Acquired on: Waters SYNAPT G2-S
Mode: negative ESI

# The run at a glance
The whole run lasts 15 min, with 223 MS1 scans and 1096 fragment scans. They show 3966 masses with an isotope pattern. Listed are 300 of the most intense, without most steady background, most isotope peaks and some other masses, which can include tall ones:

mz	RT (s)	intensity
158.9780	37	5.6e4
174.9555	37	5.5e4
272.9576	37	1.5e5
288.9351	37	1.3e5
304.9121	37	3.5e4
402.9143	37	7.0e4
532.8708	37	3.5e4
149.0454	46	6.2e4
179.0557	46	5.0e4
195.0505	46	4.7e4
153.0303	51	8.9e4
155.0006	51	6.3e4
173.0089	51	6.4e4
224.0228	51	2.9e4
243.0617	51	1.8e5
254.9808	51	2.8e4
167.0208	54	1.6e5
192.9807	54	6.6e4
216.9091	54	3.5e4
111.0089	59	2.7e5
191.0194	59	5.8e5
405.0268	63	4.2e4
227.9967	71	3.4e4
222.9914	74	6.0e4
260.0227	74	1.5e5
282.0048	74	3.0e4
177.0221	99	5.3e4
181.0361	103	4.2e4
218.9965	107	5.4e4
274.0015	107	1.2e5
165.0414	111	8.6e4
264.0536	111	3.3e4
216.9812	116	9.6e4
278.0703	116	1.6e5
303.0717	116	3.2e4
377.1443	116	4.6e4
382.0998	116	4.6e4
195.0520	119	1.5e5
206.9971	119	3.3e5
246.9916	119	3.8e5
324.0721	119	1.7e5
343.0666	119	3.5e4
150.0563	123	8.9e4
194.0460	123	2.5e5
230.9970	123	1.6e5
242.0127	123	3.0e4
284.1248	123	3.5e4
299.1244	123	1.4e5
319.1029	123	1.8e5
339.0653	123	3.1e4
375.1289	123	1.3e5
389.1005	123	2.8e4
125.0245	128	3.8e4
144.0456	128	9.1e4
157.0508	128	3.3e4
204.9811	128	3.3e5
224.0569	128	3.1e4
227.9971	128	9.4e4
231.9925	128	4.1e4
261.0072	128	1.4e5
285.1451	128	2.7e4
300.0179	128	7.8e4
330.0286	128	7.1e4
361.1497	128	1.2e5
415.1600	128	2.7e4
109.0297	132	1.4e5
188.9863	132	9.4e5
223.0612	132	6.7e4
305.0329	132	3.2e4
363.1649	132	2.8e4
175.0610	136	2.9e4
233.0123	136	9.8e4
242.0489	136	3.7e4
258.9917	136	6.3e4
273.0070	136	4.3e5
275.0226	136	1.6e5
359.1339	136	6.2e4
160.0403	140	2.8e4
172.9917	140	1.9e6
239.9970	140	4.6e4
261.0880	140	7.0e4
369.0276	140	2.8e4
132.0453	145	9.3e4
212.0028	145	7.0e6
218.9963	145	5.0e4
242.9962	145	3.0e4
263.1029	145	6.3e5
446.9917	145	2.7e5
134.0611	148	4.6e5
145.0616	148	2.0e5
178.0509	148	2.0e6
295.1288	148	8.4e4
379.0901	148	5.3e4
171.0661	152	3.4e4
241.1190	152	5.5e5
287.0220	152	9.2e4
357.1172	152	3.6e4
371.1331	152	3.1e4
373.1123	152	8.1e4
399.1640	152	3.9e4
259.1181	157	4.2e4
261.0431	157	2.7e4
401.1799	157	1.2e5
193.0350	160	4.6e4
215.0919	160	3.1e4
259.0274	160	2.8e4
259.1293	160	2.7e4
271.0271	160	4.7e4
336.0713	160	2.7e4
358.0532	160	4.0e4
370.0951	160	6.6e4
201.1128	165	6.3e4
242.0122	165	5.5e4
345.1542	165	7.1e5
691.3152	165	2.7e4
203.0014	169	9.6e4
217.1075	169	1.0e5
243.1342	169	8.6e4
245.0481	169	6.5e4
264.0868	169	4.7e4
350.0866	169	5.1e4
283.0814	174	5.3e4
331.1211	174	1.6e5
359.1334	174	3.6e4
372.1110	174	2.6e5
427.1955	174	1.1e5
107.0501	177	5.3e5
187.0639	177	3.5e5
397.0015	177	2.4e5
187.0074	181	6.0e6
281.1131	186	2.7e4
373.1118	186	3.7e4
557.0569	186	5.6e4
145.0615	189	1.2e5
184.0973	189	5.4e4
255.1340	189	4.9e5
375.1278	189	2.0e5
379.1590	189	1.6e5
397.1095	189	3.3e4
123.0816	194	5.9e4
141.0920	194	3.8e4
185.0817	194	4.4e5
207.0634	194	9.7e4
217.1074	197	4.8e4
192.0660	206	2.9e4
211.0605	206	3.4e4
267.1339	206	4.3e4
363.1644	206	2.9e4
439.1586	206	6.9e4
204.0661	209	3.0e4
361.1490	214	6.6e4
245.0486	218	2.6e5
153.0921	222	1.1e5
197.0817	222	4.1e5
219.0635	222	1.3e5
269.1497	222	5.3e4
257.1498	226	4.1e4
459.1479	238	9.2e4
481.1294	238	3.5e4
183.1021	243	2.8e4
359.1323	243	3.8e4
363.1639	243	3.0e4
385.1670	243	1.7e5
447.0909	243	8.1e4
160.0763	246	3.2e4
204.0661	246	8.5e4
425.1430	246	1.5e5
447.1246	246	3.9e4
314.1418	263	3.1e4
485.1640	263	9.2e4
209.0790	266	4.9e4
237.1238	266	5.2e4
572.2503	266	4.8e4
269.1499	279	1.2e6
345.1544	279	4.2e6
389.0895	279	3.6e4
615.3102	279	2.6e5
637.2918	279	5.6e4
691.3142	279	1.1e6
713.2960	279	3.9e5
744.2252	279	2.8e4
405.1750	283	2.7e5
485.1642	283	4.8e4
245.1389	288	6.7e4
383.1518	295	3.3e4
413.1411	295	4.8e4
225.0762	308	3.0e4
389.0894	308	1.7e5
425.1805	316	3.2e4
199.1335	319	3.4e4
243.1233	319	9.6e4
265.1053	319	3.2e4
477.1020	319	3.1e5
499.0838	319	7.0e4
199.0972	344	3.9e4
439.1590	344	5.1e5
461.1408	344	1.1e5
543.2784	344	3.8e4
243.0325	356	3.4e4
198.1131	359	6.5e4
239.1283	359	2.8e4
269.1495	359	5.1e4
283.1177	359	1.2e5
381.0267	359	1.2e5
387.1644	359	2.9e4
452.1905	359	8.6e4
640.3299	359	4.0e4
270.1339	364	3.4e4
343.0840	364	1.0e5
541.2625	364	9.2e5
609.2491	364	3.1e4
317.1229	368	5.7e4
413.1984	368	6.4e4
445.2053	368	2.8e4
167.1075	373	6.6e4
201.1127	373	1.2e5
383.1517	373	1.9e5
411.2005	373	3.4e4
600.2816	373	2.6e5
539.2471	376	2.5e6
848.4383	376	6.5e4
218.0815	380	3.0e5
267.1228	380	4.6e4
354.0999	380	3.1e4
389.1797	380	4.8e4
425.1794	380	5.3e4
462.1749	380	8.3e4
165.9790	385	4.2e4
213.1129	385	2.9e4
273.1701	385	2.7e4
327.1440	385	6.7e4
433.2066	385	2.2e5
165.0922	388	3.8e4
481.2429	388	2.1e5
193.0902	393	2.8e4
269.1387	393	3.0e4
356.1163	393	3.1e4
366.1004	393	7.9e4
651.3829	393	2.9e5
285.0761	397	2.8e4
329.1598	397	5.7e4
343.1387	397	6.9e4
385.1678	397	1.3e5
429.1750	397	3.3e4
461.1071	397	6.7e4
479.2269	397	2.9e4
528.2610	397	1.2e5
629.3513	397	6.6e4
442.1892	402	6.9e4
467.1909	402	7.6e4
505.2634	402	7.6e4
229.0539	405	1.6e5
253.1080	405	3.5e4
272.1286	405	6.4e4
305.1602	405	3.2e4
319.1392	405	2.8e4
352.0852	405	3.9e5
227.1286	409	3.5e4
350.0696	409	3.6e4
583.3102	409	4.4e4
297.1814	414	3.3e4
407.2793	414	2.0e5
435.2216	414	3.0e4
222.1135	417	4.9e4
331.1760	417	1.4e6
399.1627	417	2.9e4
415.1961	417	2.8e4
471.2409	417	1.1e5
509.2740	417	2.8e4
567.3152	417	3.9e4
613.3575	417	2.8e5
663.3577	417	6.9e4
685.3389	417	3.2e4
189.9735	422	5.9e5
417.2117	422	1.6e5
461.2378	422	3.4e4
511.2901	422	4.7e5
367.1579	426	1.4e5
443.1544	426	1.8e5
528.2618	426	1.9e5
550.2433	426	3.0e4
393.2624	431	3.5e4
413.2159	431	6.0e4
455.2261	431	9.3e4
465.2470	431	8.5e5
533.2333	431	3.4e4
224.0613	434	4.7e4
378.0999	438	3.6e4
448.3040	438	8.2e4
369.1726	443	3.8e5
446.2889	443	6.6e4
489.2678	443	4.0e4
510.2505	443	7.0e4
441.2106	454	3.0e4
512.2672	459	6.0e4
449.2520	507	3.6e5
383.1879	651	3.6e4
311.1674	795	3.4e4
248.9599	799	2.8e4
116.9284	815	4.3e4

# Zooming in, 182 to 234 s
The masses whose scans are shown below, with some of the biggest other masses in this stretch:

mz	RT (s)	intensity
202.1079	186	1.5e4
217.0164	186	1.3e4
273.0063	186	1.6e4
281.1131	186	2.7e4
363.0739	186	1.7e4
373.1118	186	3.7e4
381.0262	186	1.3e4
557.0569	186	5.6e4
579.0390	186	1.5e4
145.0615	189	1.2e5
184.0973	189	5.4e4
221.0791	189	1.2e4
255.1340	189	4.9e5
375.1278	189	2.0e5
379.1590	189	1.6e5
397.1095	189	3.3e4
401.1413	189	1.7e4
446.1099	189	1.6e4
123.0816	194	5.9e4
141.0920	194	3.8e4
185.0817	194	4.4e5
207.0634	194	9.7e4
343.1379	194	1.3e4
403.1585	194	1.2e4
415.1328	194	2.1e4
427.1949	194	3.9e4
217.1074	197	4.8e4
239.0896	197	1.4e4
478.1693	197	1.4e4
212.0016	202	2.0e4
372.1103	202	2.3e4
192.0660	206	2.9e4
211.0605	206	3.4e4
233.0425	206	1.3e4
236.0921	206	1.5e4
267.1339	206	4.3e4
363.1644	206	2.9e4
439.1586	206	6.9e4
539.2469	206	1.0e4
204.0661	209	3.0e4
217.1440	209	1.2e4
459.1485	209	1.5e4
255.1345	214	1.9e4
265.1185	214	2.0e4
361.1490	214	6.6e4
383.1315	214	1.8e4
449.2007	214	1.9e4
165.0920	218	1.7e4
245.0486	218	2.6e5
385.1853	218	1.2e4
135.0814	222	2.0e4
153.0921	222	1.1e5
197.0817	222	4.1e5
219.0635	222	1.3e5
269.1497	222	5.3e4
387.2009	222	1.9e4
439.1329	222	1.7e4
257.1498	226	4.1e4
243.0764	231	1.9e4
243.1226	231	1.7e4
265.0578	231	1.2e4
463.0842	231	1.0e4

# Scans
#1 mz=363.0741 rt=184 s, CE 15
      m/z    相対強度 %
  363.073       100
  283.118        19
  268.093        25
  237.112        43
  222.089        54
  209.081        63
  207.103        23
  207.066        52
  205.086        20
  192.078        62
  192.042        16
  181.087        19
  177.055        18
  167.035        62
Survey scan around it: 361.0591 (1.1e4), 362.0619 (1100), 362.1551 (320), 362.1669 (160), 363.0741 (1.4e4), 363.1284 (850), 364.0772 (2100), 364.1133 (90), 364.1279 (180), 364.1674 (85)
Best ion formula, uncertain: C14H19O9S-. (p = 0.52).
Peaks:
  167.035 C8H7O4-
  177.055 C10H9O3-
  181.087 C10H13O3-
  205.086 C12H13O3-
  207.066 C11H11O4-
  207.103 C12H15O3-
  209.081 C11H13O4-
  237.112 C13H17O4-
  283.118 C14H19O6- (SO3 lost)
  363.073 C14H19O9S- (precursor)

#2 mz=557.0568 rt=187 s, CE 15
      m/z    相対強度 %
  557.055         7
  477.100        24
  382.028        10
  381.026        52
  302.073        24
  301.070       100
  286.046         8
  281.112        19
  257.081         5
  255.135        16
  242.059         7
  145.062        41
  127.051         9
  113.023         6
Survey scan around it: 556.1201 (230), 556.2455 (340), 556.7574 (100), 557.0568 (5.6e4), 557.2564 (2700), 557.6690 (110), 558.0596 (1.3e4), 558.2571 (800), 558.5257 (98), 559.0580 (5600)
C22H21O15S-; most likely C22H22O15S as [M-H]-. No structure assigned. (p = 0.89).
Peaks:
  257.081 C15H13O4-
  557.055 C22H21O15S- (precursor)

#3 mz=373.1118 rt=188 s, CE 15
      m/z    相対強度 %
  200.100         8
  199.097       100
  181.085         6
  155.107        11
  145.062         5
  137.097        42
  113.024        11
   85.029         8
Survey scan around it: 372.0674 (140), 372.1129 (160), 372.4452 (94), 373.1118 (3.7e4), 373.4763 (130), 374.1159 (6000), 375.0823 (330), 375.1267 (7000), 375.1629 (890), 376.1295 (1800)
Best ion formula, uncertain: C16H21O10-. A better scan would help confirm this. (p = 0.79).
Peaks:
  85.029 C4H5O2-
  113.024 C5H5O3-
  137.097 C9H13O-
  155.107 C9H15O2-
  199.097 C10H15O4-

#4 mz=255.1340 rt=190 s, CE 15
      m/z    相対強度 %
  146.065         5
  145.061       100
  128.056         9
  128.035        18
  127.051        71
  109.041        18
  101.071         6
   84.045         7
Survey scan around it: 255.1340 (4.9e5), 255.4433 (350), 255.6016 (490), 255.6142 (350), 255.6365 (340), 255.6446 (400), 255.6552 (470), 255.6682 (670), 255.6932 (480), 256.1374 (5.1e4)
C12H19N2O4-; most likely C12H20N2O4 as [M-H]-. No structure assigned. (p = 0.97). Likely class: Carboxylic acids and derivatives.
Candidates for C12H20N2O4 [M-H]-, with the chance of each:
  0.14 5-amino-2-(hept-3-enoylamino)-5-oxopentanoic acid, CCCC=CCC(=O)NC(CCC(N)=O)C(=O)O (in silico)
  0.11 N(2)-[(2E)-3-methylhex-2-enoyl]-glutamine, CCCC(C)=CC(=O)NC(CCC(N)=O)C(=O)O
  0.75 something else
Peaks:
  84.045 C4H6NO-
  101.071 C4H9N2O-
  109.041 C5H5N2O-
  127.051 C5H7N2O2-
  128.035 C5H6NO3-
  145.061 C5H9N2O3-

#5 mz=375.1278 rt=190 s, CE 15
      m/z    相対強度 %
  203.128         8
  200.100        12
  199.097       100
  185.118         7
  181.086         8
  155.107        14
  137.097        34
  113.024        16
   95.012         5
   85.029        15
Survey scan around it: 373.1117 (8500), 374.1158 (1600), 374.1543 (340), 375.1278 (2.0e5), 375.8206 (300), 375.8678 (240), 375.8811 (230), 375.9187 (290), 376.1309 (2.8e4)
Best ion formula, uncertain: C16H23O10-. (p = 0.66).
Peaks:
  85.029 C4H5O2-
  113.024 C5H5O3-
  137.097 C9H13O-
  155.107 C9H15O2-
  181.086 C10H13O3-
  185.118 C10H17O3-
  199.097 C10H15O4-
  203.128 C10H19O4-

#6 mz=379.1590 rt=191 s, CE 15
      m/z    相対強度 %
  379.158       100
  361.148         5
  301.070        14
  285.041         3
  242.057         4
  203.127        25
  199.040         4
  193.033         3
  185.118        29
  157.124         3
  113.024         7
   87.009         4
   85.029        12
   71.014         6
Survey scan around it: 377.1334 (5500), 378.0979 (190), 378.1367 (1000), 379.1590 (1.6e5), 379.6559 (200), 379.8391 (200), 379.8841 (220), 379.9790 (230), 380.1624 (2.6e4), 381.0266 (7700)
C16H27O10-; most likely C16H28O10 as [M-H]-. No structure assigned. (p = 0.90).
Peaks:
  71.014 C3H3O2-
  85.029 C4H5O2-
  87.009 C3H3O3-
  113.024 C5H5O3-
  157.124 C9H17O2-
  185.118 C10H17O3-
  199.040 C12H7O3-
  203.127 C10H19O4-
  361.148 C16H25O9- (H2O lost)
  379.158 C16H27O10- (precursor)

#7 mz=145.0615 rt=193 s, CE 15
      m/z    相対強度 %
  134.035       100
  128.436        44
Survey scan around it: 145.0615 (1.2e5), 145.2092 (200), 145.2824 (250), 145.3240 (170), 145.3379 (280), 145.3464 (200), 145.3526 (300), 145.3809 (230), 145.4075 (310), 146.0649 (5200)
Elutes with scan 4, which has this ion among its fragments, so it may be a piece formed before the scan. From this scan alone: Best ion formula, uncertain: C5H9N2O3-. A better scan would help confirm this. Some main peaks are unassigned, so the spectrum may be mixed.

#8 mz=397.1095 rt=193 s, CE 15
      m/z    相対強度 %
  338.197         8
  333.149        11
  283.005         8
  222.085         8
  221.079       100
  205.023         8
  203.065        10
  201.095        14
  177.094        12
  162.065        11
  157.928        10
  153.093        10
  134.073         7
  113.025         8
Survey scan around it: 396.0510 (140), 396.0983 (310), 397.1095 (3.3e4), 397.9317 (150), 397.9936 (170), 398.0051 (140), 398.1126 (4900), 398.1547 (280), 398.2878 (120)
Best ion formula, uncertain: C16H22NaO10-. Another ion of the same compound would help confirm this. (p = 0.79).
Peaks:
  113.025 C5H5O3-
  153.093 C9H13O2-
  221.079 C10H14NaO4-

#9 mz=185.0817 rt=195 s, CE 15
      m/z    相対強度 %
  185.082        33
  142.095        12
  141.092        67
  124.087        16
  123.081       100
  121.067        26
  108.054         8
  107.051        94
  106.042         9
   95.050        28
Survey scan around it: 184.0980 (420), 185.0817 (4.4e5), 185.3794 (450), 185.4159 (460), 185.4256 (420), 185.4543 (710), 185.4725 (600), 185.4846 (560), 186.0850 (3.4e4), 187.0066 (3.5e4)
C9H13O4-; most likely C9H14O4 as [M-H]-. No structure assigned. (p = 0.90).
Candidates for C9H14O4 [M-H]-, with the chance of each:
  0.06 1,1-Cyclopentanediacetic acid, O=C(O)CC1(CC(=O)O)CCCC1
  0.04 2-[3-(carboxymethyl)cyclopentyl]acetic acid, O=C(O)CC1CCC(CC(=O)O)C1
  0.90 something else
Peaks:
  95.050 C6H7O- (C3H6O3 lost)
  107.051 C7H7O- (C2H6O3 lost)
  121.067 C8H9O- (CH2O2 + H2O lost)
  123.081 C8H11O- (CH2O3 lost)
  141.092 C8H13O2- (CO2 lost)
  185.082 C9H13O4- (precursor)

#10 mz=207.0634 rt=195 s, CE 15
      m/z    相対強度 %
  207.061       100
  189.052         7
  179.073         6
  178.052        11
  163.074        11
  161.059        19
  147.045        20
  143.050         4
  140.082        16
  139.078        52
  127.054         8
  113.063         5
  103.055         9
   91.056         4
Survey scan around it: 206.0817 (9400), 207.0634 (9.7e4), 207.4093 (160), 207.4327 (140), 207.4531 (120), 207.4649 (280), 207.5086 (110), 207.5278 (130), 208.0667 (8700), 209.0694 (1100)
Elutes with scan 9, and together they fit one molecule, C9H14O4, as [M-H]- there and [M+Na-2H]- here. From this scan alone: Losses from the precursor: H2O to 189.052, CO2 to 163.074, CH2O2 to 161.059.

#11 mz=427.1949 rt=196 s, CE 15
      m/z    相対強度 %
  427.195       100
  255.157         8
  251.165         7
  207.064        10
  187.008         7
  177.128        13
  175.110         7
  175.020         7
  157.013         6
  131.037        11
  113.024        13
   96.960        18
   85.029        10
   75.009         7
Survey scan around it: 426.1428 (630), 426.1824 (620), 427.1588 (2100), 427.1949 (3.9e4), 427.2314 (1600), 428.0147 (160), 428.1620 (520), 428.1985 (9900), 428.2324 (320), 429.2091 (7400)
Best ion formula, uncertain: C21H31O9-. A better scan would help confirm this.

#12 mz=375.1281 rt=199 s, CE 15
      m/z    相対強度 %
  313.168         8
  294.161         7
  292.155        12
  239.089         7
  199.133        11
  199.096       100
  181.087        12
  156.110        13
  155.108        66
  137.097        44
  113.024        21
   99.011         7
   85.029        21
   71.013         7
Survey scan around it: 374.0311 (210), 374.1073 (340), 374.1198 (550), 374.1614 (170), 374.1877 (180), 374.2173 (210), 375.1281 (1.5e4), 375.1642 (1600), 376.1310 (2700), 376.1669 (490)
Best ion formula, uncertain: C16H23O10-. A better scan would help confirm this. (p = 0.80).
Peaks:
  71.013 C3H3O2-
  85.029 C4H5O2-
  113.024 C5H5O3-
  137.097 C9H13O-
  155.108 C9H15O2-
  181.087 C10H13O3-
  199.096 C10H15O4-
  199.133 C11H19O3-

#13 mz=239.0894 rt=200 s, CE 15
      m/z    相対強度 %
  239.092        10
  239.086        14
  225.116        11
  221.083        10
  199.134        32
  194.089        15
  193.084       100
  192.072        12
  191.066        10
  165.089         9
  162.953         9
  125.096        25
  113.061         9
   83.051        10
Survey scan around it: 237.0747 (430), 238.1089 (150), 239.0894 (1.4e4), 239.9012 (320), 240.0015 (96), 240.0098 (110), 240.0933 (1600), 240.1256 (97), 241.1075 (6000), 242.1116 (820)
Composition C10H16NaO5-; not identified further. Another ion of the same compound would help confirm this. (p = 0.97).
Peaks:
  83.051 C5H7O-
  113.061 C6H9O2-
  125.096 C8H13O-
  165.089 C8H14NaO2- (C2H2O3 lost)
  193.084 C9H14NaO3- (CH2O2 lost)
  239.092 C10H16NaO5- (precursor)

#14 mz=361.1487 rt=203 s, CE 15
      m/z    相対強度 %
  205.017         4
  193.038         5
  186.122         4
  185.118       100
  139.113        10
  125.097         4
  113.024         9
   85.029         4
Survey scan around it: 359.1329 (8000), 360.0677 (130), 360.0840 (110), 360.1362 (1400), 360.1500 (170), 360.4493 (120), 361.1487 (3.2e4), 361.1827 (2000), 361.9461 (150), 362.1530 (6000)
Best ion formula, uncertain: C16H25O9-. A better scan would help confirm this. (p = 0.78).
Peaks:
  85.029 C4H5O2-
  113.024 C5H5O3-
  125.097 C8H13O-
  139.113 C9H15O-
  185.118 C10H17O3-

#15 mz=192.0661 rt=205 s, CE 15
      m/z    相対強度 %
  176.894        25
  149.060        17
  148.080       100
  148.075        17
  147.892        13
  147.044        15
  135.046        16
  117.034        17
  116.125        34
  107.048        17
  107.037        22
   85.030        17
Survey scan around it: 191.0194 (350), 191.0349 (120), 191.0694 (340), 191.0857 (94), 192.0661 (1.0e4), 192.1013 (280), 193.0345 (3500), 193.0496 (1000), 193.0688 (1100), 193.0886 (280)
C10H10NO3-; most likely C10H11NO3 as [M-H]-. No structure assigned.

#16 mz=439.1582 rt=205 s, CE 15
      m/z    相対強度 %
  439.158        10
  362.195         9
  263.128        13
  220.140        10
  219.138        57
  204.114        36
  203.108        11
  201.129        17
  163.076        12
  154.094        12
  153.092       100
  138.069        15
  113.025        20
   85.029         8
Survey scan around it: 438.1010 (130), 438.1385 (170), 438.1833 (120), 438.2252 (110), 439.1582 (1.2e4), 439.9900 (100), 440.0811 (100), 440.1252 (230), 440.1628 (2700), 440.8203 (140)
C21H27O10-; most likely C21H28O10 as [M-H]-. No structure assigned. A better scan would help confirm this. (p = 0.82).
Candidates for C21H28O10 [M-H]-, with the chance of each:
  0.12 CC(C=CC1(O)C(C)=CC(=O)CC1(C)C)=CC(=O)OC1OC(C(=O)O)C(O)C(O)C1O (in silico)
  0.88 something else
Peaks:
  85.029 C4H5O2-
  113.025 C5H5O3-
  153.092 C9H13O2-
  163.076 C10H11O2-
  201.129 C14H17O-
  203.108 C13H15O2-
  219.138 C14H19O2-
  263.128 C15H19O4-
  439.158 C21H27O10- (precursor)

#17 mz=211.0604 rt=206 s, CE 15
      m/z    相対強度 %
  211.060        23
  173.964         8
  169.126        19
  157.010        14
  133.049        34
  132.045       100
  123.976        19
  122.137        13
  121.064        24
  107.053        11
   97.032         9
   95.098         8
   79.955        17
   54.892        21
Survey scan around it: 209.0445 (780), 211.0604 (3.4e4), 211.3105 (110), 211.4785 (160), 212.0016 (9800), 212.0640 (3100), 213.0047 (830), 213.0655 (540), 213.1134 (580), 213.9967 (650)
Best ion formula, uncertain: C10H11O5-. A better scan would help confirm this. Some main peaks are unassigned, so the spectrum may be mixed.

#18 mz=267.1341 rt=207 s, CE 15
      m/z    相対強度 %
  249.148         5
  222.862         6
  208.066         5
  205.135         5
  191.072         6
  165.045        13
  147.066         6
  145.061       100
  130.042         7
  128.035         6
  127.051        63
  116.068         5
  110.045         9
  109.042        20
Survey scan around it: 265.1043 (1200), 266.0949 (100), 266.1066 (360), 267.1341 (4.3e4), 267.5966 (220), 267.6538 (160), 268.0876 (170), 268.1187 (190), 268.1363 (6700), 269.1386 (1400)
C13H19N2O4-; most likely C13H20N2O4 as [M-H]-. No structure assigned. (p = 0.93).
Peaks:
  109.042 C5H5N2O-
  127.051 C5H7N2O2-
  128.035 C5H6NO3-
  145.061 C5H9N2O3-
  191.072 C11H11O3- (C2H8N2O lost)
  205.135 C12H17N2O- (CH2O3 lost)

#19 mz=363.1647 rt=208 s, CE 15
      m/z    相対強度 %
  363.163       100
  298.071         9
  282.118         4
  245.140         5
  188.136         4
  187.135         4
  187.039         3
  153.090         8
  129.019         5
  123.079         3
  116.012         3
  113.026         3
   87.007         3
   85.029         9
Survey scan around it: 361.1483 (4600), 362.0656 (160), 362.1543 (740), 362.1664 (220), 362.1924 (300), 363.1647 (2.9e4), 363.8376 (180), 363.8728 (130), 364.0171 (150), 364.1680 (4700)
Best ion formula, uncertain: C16H27O9-. A better scan would help confirm this.

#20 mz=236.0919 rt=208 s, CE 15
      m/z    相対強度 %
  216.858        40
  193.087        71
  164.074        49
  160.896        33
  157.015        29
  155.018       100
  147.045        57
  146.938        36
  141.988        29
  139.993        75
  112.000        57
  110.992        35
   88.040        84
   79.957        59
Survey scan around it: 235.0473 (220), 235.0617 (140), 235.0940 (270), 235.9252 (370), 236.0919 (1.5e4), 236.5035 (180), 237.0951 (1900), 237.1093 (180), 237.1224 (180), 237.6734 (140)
Composition C12H14NO4-; not identified further. A better scan would help confirm this. Some main peaks are unassigned, so the spectrum may be mixed.

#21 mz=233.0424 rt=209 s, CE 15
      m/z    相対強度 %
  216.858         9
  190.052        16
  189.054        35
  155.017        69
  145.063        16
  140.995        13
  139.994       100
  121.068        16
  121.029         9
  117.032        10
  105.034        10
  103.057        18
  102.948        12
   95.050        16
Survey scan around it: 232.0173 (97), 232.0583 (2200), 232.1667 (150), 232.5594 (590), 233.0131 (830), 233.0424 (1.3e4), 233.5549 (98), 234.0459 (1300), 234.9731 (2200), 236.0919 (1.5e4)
Best ion formula, uncertain: C10H10NaO5-. Another ion of the same compound would help confirm this. Some main peaks are unassigned, so the spectrum may be mixed.

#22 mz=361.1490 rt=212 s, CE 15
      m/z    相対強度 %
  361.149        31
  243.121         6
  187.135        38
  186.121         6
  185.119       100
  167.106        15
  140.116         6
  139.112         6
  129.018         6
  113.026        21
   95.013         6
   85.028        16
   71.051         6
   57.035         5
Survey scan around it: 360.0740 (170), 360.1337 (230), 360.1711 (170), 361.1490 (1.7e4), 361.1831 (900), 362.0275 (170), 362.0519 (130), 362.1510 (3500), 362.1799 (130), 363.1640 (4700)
Best ion formula, uncertain: C16H25O9-. (p = 0.60).
Peaks:
  57.035 C3H5O-
  71.051 C4H7O-
  95.013 C5H3O2-
  113.026 C5H5O3-
  139.112 C9H15O-
  185.119 C10H17O3-
  187.135 C10H19O3-
  361.149 C16H25O9- (precursor)

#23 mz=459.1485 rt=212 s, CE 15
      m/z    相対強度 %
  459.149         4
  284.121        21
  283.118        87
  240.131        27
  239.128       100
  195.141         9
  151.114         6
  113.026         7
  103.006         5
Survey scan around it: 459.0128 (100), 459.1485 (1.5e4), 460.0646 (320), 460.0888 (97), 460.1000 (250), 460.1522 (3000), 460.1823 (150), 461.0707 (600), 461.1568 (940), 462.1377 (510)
Best ion formula, uncertain: C20H27O12-. A better scan would help confirm this. (p = 0.76).
Peaks:
  113.026 C5H5O3-
  151.114 C10H15O-
  195.141 C12H19O2-
  239.128 C13H19O4-
  283.118 C14H19O6-
  459.149 C20H27O12- (precursor)

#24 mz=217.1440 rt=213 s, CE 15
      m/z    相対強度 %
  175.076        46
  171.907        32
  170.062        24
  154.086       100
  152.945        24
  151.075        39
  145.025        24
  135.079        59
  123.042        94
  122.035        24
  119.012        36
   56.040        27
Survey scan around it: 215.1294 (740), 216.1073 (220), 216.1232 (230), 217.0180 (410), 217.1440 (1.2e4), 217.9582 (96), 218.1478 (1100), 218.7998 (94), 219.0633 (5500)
Best ion formula, uncertain: C11H21O4-. Some main peaks are unassigned, so the spectrum may be mixed.

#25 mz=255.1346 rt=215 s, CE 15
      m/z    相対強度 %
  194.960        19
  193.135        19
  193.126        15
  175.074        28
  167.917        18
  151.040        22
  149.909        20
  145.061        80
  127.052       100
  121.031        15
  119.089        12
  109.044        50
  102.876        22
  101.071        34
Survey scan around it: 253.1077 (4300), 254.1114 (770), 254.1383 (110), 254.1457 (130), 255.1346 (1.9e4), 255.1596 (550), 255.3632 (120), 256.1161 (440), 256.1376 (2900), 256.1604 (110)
Best ion formula, uncertain: C12H19N2O4-. (p = 0.53).
Peaks:
  101.071 C4H9N2O-
  121.031 C7H5O2-
  127.052 C5H7N2O2-
  145.061 C5H9N2O3-
  151.040 C8H7O3-
  175.074 C6H11N2O4- (C6H8 lost)
  193.135 C11H17N2O- (CH2O3 lost)

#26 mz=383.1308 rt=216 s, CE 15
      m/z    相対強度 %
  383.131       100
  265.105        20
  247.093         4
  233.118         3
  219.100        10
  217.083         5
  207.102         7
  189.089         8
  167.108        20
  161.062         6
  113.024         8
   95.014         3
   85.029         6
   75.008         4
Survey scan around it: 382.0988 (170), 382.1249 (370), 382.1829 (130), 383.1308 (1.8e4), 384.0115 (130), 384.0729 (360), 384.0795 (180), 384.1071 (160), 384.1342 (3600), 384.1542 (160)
C16H24NaO9-; most likely C16H26O9 as [M+Na-2H]-. No structure assigned. Another ion of the same compound would help confirm this. (p = 0.73).
Peaks:
  75.008 C2H3O3-
  85.029 C4H5O2-
  95.014 C5H3O2-
  113.024 C5H5O3-
  161.062 C10H9O2-
  167.108 C10H15O2-
  189.089 C10H14NaO2-
  217.083 C11H14NaO3-
  219.100 C11H16NaO3-
  233.118 C14H17O3-
  265.105 C12H18NaO5-
  383.131 C16H24NaO9- (precursor)

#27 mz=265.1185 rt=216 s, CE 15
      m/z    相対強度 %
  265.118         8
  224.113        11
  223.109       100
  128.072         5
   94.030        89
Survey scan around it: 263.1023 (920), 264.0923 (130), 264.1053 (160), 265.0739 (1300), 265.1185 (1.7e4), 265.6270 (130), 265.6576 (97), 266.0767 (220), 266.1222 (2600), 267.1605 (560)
C13H17N2O4-; most likely C13H18N2O4 as [M-H]-. No structure assigned. (p = 0.89).
Candidates for C13H18N2O4 [M-H]-, with the chance of each:
  0.19 CC(=O)NC(CCCCn1cccc1C=O)C(=O)O (in silico)
  0.03 CC(=O)NC(CCCCn1ccccc1=O)C(=O)O (in silico)
  0.78 something else
Peaks:
  94.030 C5H4NO-
  128.072 C6H10NO2-
  223.109 C11H15N2O3- (C2H2O lost)
  265.118 C13H17N2O4- (precursor)

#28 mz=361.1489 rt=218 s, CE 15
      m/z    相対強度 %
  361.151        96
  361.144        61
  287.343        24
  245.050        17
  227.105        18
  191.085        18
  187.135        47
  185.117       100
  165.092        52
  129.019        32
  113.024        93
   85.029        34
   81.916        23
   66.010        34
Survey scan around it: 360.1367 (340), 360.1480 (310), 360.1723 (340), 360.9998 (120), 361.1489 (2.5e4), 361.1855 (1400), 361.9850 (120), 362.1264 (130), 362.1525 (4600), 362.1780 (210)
Appears at about the same time as scan 26, and together they fit one molecule, C16H26O9, as [M+Na-2H]- there and [M-H]- here. The ion is then C16H25O9-.
Peaks:
  85.029 C4H5O2-
  113.024 C5H5O3-
  129.019 C5H5O4-
  165.092 C10H13O2-
  185.117 C10H17O3-
  187.135 C10H19O3-
  361.151 C16H25O9- (precursor)

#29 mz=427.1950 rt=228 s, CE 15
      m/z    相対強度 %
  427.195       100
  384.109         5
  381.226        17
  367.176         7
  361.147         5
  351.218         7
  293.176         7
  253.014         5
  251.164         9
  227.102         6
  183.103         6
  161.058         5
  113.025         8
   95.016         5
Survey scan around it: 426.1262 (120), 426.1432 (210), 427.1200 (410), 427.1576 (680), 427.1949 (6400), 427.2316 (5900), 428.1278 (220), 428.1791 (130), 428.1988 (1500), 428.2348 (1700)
Losses from the precursor: C2H4O2 to 367.176, C6H8O6 to 251.164. The spectrum may be mixed.

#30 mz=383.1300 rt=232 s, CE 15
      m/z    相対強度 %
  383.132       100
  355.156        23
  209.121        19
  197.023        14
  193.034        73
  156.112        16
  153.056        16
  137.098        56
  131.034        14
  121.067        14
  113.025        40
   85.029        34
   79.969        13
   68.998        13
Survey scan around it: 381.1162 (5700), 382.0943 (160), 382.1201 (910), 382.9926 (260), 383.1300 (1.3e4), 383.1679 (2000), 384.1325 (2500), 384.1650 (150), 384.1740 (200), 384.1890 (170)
Best ion formula, uncertain: C16H24NaO9-. Another ion of the same compound would help confirm this. (p = 0.75).
Peaks:
  68.998 C3HO2-
  85.029 C4H5O2-
  113.025 C5H5O3-
  121.067 C8H9O-
  131.034 C5H7O4-
  137.098 C9H13O-
  153.056 C8H9O3-
  193.034 C4H10NaO7-
  383.132 C16H24NaO9- (precursor)

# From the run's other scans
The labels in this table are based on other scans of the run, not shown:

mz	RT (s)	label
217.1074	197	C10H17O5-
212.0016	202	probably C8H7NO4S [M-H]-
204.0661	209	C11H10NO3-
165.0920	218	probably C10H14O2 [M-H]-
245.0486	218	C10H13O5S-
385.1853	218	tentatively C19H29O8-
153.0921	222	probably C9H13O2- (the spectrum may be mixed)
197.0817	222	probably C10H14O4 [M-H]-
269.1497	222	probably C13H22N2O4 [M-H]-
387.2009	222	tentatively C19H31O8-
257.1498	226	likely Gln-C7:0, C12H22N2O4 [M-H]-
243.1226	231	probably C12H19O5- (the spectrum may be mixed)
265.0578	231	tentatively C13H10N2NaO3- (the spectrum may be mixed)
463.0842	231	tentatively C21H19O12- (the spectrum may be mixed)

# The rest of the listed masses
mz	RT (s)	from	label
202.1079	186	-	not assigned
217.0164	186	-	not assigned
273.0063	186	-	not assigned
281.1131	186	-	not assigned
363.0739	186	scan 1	tentatively C14H19O9S-
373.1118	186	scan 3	tentatively C16H21O10-
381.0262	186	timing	probably an in-source fragment of the molecule that gives 557.0569 (C22H22O15S)
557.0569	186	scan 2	probably C22H22O15S [M-H]-
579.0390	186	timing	probably [M+Na-2H]- of the molecule that gives 557.0569 (C22H22O15S)
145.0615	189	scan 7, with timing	C5H9N2O3-, probably an in-source fragment of the molecule that gives 255.1340 (C12H20N2O4)
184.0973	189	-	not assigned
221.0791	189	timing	probably an in-source fragment of the molecule that gives 397.1095 (tentatively C16H22NaO10-)
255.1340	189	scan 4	probably C12H20N2O4 [M-H]-
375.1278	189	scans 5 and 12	tentatively C16H23O10-
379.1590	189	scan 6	probably C16H28O10 [M-H]-
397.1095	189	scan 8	tentatively C16H22NaO10-
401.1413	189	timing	probably [M+Na-2H]- of the molecule that gives 379.1590 (C16H28O10)
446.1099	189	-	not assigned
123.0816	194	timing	probably an in-source fragment of the molecule that gives 185.0817 (C9H14O4)
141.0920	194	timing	probably an in-source fragment of the molecule that gives 185.0817 (C9H14O4)
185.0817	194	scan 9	probably C9H14O4 [M-H]-
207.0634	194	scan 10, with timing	probably [M+Na-2H]- of the molecule that gives 185.0817 (C9H14O4)
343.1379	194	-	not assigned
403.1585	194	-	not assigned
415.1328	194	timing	probably [M+Cl]- of the molecule that gives 379.1590 (C16H28O10)
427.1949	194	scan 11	tentatively C21H31O9-
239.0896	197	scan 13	probably C10H16NaO5-
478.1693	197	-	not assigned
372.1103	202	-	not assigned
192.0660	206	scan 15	probably C10H11NO3 [M-H]-
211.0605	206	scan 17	tentatively C10H11O5- (the spectrum may be mixed)
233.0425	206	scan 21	tentatively C10H10NaO5- (the spectrum may be mixed)
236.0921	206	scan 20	probably C12H14NO4- (the spectrum may be mixed)
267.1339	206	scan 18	probably C13H20N2O4 [M-H]-
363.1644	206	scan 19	tentatively C16H27O9-
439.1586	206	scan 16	probably C21H28O10 [M-H]-
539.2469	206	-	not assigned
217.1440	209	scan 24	tentatively C11H21O4- (the spectrum may be mixed)
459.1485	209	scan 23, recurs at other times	tentatively C20H27O12- (perhaps background, or a peak's tail)
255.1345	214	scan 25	tentatively C12H19N2O4-
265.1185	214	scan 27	probably C13H18N2O4 [M-H]-
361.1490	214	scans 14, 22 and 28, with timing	probably [M-H]- of the molecule that gives 383.1315 (C16H26O9)
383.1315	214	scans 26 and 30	probably C16H26O9 [M+Na-2H]-
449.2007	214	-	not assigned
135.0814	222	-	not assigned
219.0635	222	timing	probably [M+Na-2H]- of the molecule that gives 197.0817 (C10H14O4)
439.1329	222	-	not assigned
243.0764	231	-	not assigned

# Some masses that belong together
- At 186 s, 3 masses probably come from one molecule, C22H22O15S: 557.0569 [M-H]-, 579.0390 [M+Na-2H]- and 381.0262 fragment.
- At 189 s, 2 masses probably come from one molecule, C12H20N2O4: 255.1340 [M-H]- and 145.0615 fragment.
- At 189 s, 3 masses probably come from one molecule, C16H28O10: 379.1590 [M-H]-, 415.1328 [M+Cl]- and 401.1413 [M+Na-2H]-.
- At 194 s, 4 masses probably come from one molecule, C9H14O4: 185.0817 [M-H]-, 207.0634 [M+Na-2H]-, 123.0816 fragment and 141.0920 fragment.
- At 214 s, 2 masses probably come from one molecule, C16H26O9: 383.1315 [M+Na-2H]- and 361.1490 [M-H]-.
- At 222 s, 2 masses probably come from one molecule, C10H14O4: 197.0817 [M-H]- and 219.0635 [M+Na-2H]-.